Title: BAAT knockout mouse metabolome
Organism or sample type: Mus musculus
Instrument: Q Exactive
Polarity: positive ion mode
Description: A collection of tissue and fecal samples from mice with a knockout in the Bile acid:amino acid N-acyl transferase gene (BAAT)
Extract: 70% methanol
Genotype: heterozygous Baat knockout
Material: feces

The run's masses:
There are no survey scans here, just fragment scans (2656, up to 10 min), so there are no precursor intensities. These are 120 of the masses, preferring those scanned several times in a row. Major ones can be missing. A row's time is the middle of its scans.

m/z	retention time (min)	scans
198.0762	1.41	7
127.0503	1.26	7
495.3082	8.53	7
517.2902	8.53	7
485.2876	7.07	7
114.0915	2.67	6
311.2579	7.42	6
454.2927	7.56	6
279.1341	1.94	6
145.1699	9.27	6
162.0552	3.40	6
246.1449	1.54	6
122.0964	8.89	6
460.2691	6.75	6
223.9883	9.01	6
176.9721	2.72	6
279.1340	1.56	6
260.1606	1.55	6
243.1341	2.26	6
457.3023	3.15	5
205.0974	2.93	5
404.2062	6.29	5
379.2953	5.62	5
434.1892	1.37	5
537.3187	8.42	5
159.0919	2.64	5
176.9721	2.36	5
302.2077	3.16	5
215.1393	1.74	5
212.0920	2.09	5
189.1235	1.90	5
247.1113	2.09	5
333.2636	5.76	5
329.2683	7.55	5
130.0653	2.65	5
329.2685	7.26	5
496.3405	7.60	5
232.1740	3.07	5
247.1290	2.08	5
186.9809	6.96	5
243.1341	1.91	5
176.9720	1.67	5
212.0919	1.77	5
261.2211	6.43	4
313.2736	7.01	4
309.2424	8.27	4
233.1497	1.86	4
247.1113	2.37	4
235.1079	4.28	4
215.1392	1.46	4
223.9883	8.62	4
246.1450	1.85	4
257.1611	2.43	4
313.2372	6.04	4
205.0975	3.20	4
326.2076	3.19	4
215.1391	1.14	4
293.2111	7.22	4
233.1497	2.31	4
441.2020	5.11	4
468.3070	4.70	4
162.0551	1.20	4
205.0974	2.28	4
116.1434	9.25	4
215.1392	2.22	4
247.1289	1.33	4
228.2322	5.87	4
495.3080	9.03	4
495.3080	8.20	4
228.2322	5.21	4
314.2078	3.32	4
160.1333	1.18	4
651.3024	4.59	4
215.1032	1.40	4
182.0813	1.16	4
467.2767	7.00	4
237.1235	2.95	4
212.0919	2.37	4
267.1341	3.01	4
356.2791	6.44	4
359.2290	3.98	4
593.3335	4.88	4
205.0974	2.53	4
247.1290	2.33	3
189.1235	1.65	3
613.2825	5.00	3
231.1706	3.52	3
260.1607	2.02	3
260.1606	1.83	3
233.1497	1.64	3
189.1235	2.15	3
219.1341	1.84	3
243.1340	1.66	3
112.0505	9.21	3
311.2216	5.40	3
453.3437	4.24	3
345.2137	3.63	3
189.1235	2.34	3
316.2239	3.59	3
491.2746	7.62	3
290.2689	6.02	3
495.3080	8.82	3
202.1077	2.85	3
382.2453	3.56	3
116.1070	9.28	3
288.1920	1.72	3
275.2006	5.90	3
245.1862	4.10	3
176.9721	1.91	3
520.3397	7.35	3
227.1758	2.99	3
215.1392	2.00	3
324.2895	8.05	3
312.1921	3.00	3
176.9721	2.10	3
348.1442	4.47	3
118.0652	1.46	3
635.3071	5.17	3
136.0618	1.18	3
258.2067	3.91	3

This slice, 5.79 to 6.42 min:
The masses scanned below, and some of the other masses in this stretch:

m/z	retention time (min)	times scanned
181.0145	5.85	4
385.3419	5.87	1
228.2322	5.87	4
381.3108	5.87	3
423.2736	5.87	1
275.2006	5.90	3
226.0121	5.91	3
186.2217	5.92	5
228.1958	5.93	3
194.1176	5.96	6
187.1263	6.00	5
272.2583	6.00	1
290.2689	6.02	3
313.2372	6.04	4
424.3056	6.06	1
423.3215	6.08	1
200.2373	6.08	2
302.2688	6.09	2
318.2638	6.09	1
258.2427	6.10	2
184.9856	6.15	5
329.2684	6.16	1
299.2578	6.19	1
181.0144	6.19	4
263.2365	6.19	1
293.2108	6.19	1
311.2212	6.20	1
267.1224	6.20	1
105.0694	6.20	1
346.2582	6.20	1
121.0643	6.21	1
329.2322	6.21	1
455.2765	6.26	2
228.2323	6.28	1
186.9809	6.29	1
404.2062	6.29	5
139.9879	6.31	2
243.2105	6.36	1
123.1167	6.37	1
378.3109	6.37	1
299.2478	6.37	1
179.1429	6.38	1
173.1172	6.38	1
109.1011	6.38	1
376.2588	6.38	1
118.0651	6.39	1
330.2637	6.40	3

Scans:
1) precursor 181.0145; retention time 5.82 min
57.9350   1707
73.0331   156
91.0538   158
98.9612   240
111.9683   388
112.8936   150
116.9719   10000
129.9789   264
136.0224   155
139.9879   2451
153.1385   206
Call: Reads as inorganic or metal-containing ion. (p = 0.80)

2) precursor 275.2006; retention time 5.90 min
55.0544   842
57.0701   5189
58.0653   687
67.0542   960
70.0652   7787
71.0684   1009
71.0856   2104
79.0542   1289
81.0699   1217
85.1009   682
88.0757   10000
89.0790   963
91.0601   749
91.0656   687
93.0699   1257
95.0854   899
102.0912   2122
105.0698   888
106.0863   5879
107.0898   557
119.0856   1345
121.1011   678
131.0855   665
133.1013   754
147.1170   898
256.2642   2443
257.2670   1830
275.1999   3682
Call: By mass alone: 147.1170 C11H15+, 133.1013 C10H13+, 131.0855 C10H11+, 121.1011 C9H13+, 119.0856 C9H11+, 105.0698 C8H9+, 95.0854 C7H11+, 93.0699 C7H9+, 85.1009 C6H13+, 81.0699 C6H9+, 79.0542 C6H7+, 71.0856 C5H11+, 70.0652 C4H8N+, 67.0542 C5H7+, 58.0653 C3H8N+, 57.0701 C4H9+, 55.0544 C4H7+.

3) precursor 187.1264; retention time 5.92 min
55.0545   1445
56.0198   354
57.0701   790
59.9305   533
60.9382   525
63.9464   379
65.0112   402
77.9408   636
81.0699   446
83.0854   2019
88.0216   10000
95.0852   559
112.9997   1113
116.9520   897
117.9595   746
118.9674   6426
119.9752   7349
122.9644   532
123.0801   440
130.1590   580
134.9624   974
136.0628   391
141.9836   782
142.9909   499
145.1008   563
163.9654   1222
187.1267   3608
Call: Likely 3-cyclohexyl-1,1-dimethylthiourea, CN(C)C(=S)NC1CCCCC1 (C9H18N2S, [M+H]+).

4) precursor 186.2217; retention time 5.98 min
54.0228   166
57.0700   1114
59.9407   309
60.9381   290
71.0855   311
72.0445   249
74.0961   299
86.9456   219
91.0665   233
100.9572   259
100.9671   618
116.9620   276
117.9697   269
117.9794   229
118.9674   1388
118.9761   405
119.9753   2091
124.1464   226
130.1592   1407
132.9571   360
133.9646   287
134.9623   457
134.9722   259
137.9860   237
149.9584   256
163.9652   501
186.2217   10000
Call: Ion formula C12H28N+; adduct and structure open.

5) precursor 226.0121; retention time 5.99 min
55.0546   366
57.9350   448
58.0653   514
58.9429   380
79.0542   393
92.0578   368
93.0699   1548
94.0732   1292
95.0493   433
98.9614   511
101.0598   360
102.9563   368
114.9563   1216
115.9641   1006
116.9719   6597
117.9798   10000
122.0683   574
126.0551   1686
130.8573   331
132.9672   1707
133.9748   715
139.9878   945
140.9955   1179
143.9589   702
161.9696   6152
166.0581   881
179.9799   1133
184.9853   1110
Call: Reads as inorganic or metal-containing ion. (p = 0.80)

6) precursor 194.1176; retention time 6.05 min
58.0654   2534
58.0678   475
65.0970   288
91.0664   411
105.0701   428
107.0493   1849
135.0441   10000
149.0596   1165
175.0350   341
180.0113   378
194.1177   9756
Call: Tentatively (4-carboxyphenyl)methyl-trimethylazanium, C[N+](C)(C)Cc1ccc(C(=O)O)cc1 (C11H16NO2, [M]+). (p = 0.56).
Structure candidates for C11H16NO2 [M]+, most likely first:
- (4-carboxyphenyl)methyl-trimethylazanium, C[N+](C)(C)Cc1ccc(C(=O)O)cc1, p=0.56
- (3-carboxyphenyl)methyl-trimethylazanium, C[N+](C)(C)Cc1cccc(C(=O)O)c1, p=0.06
- none of these, p=0.38
Assigned peaks:
- 58.0654 = C3H8N+
- 105.0701 = C8H9+ loss of C3H7NO2
- 107.0493 = C7H7O+ loss of C4H9NO
- 135.0441 = C8H7O2+ loss of C3H9N
- 149.0596 = C9H9O2+ loss of C2H7N
- 194.1177 = C11H16NO2+ (precursor)

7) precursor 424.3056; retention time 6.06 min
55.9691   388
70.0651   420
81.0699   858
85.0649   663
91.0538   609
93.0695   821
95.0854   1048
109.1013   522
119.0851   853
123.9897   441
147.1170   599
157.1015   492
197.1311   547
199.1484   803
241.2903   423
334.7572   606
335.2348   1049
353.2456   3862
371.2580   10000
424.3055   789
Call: Ion C24H42NO5+, likely [M+NH4]+ of C24H38O5; structure open. (p = 0.78).
Structure candidates for C24H38O5 [M+NH4]+, most likely first:
- 3beta,7alpha,12alpha-Trihydroxychol-5-en-24-oic Acid, CC(CCC(=O)O)C1CCC2C3C(O)C=C4CC(O)CCC4(C)C3CC(O)C12C, p=0.21
- none of these, p=0.79
Assigned peaks:
- 81.0699 = C6H9+
- 85.0649 = C5H9O+
- 91.0538 = C7H7+
- 93.0695 = C7H9+
- 95.0854 = C7H11+
- 109.1013 = C8H13+
- 119.0851 = C9H11+
- 147.1170 = C11H15+
- 157.1015 = C12H13+
- 199.1484 = C15H19+
- 371.2580 = C24H35O3+ loss of 2 H2O + NH3
- 424.3055 = C24H42NO5+ (precursor)

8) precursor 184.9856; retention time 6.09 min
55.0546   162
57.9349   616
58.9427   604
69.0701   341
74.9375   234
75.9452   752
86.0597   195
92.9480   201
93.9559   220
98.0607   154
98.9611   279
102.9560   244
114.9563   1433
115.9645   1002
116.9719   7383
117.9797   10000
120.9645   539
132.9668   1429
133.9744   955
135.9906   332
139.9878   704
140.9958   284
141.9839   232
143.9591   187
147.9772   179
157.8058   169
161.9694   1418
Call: Reads as inorganic or metal-containing ion. (p = 0.80)

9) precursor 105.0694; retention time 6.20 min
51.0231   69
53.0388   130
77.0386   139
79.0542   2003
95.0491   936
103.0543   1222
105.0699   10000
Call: Ion formula C8H9+; adduct and structure open.

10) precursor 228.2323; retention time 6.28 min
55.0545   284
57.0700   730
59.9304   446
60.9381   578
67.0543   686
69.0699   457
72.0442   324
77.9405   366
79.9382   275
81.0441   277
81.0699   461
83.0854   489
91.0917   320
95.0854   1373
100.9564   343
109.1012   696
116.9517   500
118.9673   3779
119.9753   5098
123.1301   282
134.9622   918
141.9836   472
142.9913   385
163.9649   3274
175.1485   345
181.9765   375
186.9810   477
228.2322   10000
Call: Reads as inorganic or metal-containing ion. (p = 0.80)

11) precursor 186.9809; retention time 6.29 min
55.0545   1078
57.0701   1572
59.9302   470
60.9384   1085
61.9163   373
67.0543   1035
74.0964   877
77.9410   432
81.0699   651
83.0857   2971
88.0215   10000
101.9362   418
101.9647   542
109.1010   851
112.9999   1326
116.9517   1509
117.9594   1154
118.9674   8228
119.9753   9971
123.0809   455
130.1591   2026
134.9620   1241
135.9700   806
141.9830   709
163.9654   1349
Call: Reads as inorganic or metal-containing ion. (p = 0.80)

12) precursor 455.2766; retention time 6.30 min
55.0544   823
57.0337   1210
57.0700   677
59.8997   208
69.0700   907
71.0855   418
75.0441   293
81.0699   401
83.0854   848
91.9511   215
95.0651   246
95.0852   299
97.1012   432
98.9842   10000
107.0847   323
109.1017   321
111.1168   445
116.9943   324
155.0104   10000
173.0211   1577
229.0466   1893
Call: A weak lead: LPG O-15:1, C21H43O8P, [M+H]+. (p = 0.50).
Assigned peaks:
- 55.0544 = C4H7+
- 57.0337 = C3H5O+
- 57.0700 = C4H9+
- 69.0700 = C5H9+
- 71.0855 = C5H11+
- 81.0699 = C6H9+
- 83.0854 = C6H11+
- 97.1012 = C7H13+
- 98.9842 = H4O4P+
- 111.1168 = C8H15+
- 155.0104 = C3H8O5P+
- 173.0211 = C3H10O6P+
- 229.0466 = C6H14O7P+

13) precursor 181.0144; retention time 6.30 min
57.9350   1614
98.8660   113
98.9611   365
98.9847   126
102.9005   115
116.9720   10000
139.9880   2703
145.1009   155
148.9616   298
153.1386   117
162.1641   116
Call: Reads as inorganic or metal-containing ion. (p = 0.80)

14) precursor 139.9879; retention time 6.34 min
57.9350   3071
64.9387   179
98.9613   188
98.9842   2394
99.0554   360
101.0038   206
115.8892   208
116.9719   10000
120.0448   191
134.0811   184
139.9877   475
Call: Reads as inorganic or metal-containing ion. (p = 0.80)

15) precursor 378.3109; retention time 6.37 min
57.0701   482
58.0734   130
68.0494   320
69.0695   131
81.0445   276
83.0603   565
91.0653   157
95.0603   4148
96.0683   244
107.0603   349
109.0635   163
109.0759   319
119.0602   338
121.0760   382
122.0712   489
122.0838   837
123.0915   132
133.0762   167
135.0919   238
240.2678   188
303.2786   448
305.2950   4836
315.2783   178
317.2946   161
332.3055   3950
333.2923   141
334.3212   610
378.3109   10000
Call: Ion formula C22H40N3O2+; adduct and structure open. This scan alone may not settle the call. (p = 0.92).
Structure candidates for C22H39N3O2 [M+H]+, most likely first:
- CCCCCCC=CCCCCCCCCNC(Cc1cnc[nH]1)C(=O)O (in silico), p=0.06
- CCCCCCCCCCCCCCCC1NC(C(=O)O)Cc2[nH]cnc21 (in silico), p=0.05
- none of these, p=0.89
Assigned peaks:
- 57.0701 = C4H9+
- 68.0494 = C4H6N+
- 81.0445 = C4H5N2+
- 83.0603 = C4H7N2+
- 95.0603 = C5H7N2+
- 107.0603 = C6H7N2+
- 109.0759 = C6H9N2+
- 119.0602 = C7H7N2+
- 121.0760 = C7H9N2+
- 122.0712 = C6H8N3+
- 122.0838 = C7H10N2+•
- 135.0919 = C8H11N2+
- 303.2786 = C20H35N2+ loss of C2H5NO2
- 305.2950 = C20H37N2+ loss of C2H3NO2
- 332.3055 = C21H38N3+ loss of CH2O2
- 334.3212 = C21H40N3+ loss of CO2
- 378.3109 = C22H40N3O2+ (precursor)

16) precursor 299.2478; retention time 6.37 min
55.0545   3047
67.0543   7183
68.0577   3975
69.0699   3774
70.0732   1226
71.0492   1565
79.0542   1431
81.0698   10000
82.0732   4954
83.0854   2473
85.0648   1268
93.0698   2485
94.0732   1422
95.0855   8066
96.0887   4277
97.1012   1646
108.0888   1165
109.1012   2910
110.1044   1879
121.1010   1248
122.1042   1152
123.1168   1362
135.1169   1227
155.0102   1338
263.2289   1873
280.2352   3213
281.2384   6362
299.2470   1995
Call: Precursor loses H2O to 281.2384. By mass alone: 135.1169 C10H15+, 123.1168 C9H15+, 121.1010 C9H13+, 109.1012 C8H13+, 97.1012 C7H13+, 95.0855 C7H11+, 93.0698 C7H9+, 85.0648 C5H9O+, 83.0854 C6H11+, 81.0698 C6H9+, 79.0542 C6H7+, 71.0492 C4H7O+, 69.0699 C5H9+, 67.0543 C5H7+, 55.0545 C4H7+.

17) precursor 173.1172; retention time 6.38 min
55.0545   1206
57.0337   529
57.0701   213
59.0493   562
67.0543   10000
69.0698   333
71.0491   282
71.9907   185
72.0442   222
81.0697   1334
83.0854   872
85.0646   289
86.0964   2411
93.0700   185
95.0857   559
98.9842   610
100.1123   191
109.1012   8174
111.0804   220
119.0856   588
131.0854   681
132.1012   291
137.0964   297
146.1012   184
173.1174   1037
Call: Precursor loses CH2O2 + H2O to 109.1012. By mass alone: 109.1012 C8H13+, 95.0857 C7H11+, 83.0854 C6H11+, 81.0697 C6H9+, 67.0543 C5H7+, 59.0493 C3H7O+, 57.0337 C3H5O+, 55.0545 C4H7+.

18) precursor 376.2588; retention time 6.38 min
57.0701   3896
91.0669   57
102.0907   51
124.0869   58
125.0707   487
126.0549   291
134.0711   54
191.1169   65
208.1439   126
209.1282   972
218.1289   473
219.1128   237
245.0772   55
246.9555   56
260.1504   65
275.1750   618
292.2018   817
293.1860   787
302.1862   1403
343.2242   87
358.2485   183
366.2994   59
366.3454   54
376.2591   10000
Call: Likely CC(C)(C)C(=O)Nc1cc(NC(=O)C(C)(C)C)cc(NC(=O)C(C)(C)C)c1 (C21H33N3O3, [M+H]+). (p = 0.75). Likely class: Benzene and substituted derivatives.
Structure candidates for C21H33N3O3 [M+H]+, most likely first:
- CC(C)(C)C(=O)Nc1cc(NC(=O)C(C)(C)C)cc(NC(=O)C(C)(C)C)c1, p=0.75
- none of these, p=0.25
Assigned peaks:
- 57.0701 = C4H9+ (piece *C(C)(C)C)
- 125.0707 = C6H9N2O+
- 126.0549 = C6H8NO2+
- 209.1282 = C11H17N2O2+
- 218.1289 = C12H16N3O+
- 219.1128 = C12H15N2O2+
- 275.1750 = C16H23N2O2+ (piece *c1cc(NC(=O)C(C)(C)C)cc(NC(=O)C(C)(C)C)c1)
- 292.2018 = C16H26N3O2+ (piece *Nc1cc(NC(=O)C(C)(C)C)cc(NC(=O)C(C)(C)C)c1)
- 293.1860 = C16H25N2O3+ loss of C5H9N
- 302.1862 = C17H24N3O2+ loss of C4H10O
- 358.2485 = C21H32N3O2+ loss of H2O
- 376.2591 = C21H34N3O3+ (precursor)

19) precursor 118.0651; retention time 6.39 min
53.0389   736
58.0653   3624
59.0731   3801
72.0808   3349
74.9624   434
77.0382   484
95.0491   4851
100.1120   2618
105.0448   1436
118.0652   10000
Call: Ion formula C8H8N+; adduct and structure open.

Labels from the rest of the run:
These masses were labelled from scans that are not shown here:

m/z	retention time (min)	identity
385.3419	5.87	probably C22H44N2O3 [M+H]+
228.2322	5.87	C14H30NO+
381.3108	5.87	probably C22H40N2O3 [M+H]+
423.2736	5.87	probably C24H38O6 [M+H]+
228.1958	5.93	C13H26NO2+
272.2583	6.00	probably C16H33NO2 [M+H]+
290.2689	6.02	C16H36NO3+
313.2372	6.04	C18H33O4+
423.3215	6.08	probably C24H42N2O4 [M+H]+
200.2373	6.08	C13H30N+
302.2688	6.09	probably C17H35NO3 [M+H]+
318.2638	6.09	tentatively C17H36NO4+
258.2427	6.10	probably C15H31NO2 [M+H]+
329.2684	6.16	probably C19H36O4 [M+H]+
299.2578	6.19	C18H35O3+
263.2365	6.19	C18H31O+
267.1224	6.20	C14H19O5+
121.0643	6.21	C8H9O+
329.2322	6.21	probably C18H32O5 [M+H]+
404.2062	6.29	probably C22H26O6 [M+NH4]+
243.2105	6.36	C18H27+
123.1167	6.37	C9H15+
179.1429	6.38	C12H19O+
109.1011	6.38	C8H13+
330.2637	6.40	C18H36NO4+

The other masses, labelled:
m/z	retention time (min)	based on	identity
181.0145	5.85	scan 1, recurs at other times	probably an inorganic or metal-containing ion (perhaps background, or a peak's tail)
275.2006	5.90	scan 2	unassigned
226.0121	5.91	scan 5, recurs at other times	probably an inorganic or metal-containing ion (perhaps background, or a peak's tail)
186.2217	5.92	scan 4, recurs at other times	probably C12H28N+ (perhaps background, or a peak's tail)
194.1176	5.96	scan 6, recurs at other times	tentatively (4-carboxyphenyl)methyl-trimethylazanium, C11H16NO2 [M]+, usually a lab contaminant (perhaps background, or a peak's tail)
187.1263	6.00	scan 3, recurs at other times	likely 3-cyclohexyl-1,1-dimethylthiourea, C9H18N2S [M+H]+ (perhaps background, or a peak's tail)
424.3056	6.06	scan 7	probably C24H38O5 [M+NH4]+
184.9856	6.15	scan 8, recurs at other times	probably an inorganic or metal-containing ion (perhaps background, or a peak's tail)
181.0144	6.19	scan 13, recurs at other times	probably an inorganic or metal-containing ion (perhaps background, or a peak's tail)
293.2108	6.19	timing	probably [M+H-2H2O]+ of the molecule that gives 329.2322 (C18H32O5)
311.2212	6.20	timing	probably [M+H-H2O]+ of the molecule that gives 329.2322 (C18H32O5)
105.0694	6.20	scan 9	probably C8H9+
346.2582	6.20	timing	probably [M+NH4]+ of the molecule that gives 329.2322 (C18H32O5)
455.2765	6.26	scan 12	tentatively LPG O-15:1, C21H43O8P [M+H]+
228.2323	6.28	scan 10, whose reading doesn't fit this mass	unassigned
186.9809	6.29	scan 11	probably an inorganic or metal-containing ion
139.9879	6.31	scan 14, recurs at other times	probably an inorganic or metal-containing ion (perhaps background, or a peak's tail)
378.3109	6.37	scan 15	probably C22H40N3O2+
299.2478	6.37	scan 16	unassigned
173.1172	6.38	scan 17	unassigned
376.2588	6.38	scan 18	likely CC(C)(C)C(=O)Nc1cc(NC(=O)C(C)(C)C)cc(NC(=O)C(C)(C)C)c1, C21H33N3O3 [M+H]+, usually a lab contaminant
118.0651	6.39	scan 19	probably C8H8N+

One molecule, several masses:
- At 6.21 min, 4 masses probably come from one molecule, C18H32O5: 329.2322 [M+H]+, 346.2582 [M+NH4]+, 311.2212 [M+H-H2O]+ and 293.2108 [M+H-2H2O]+.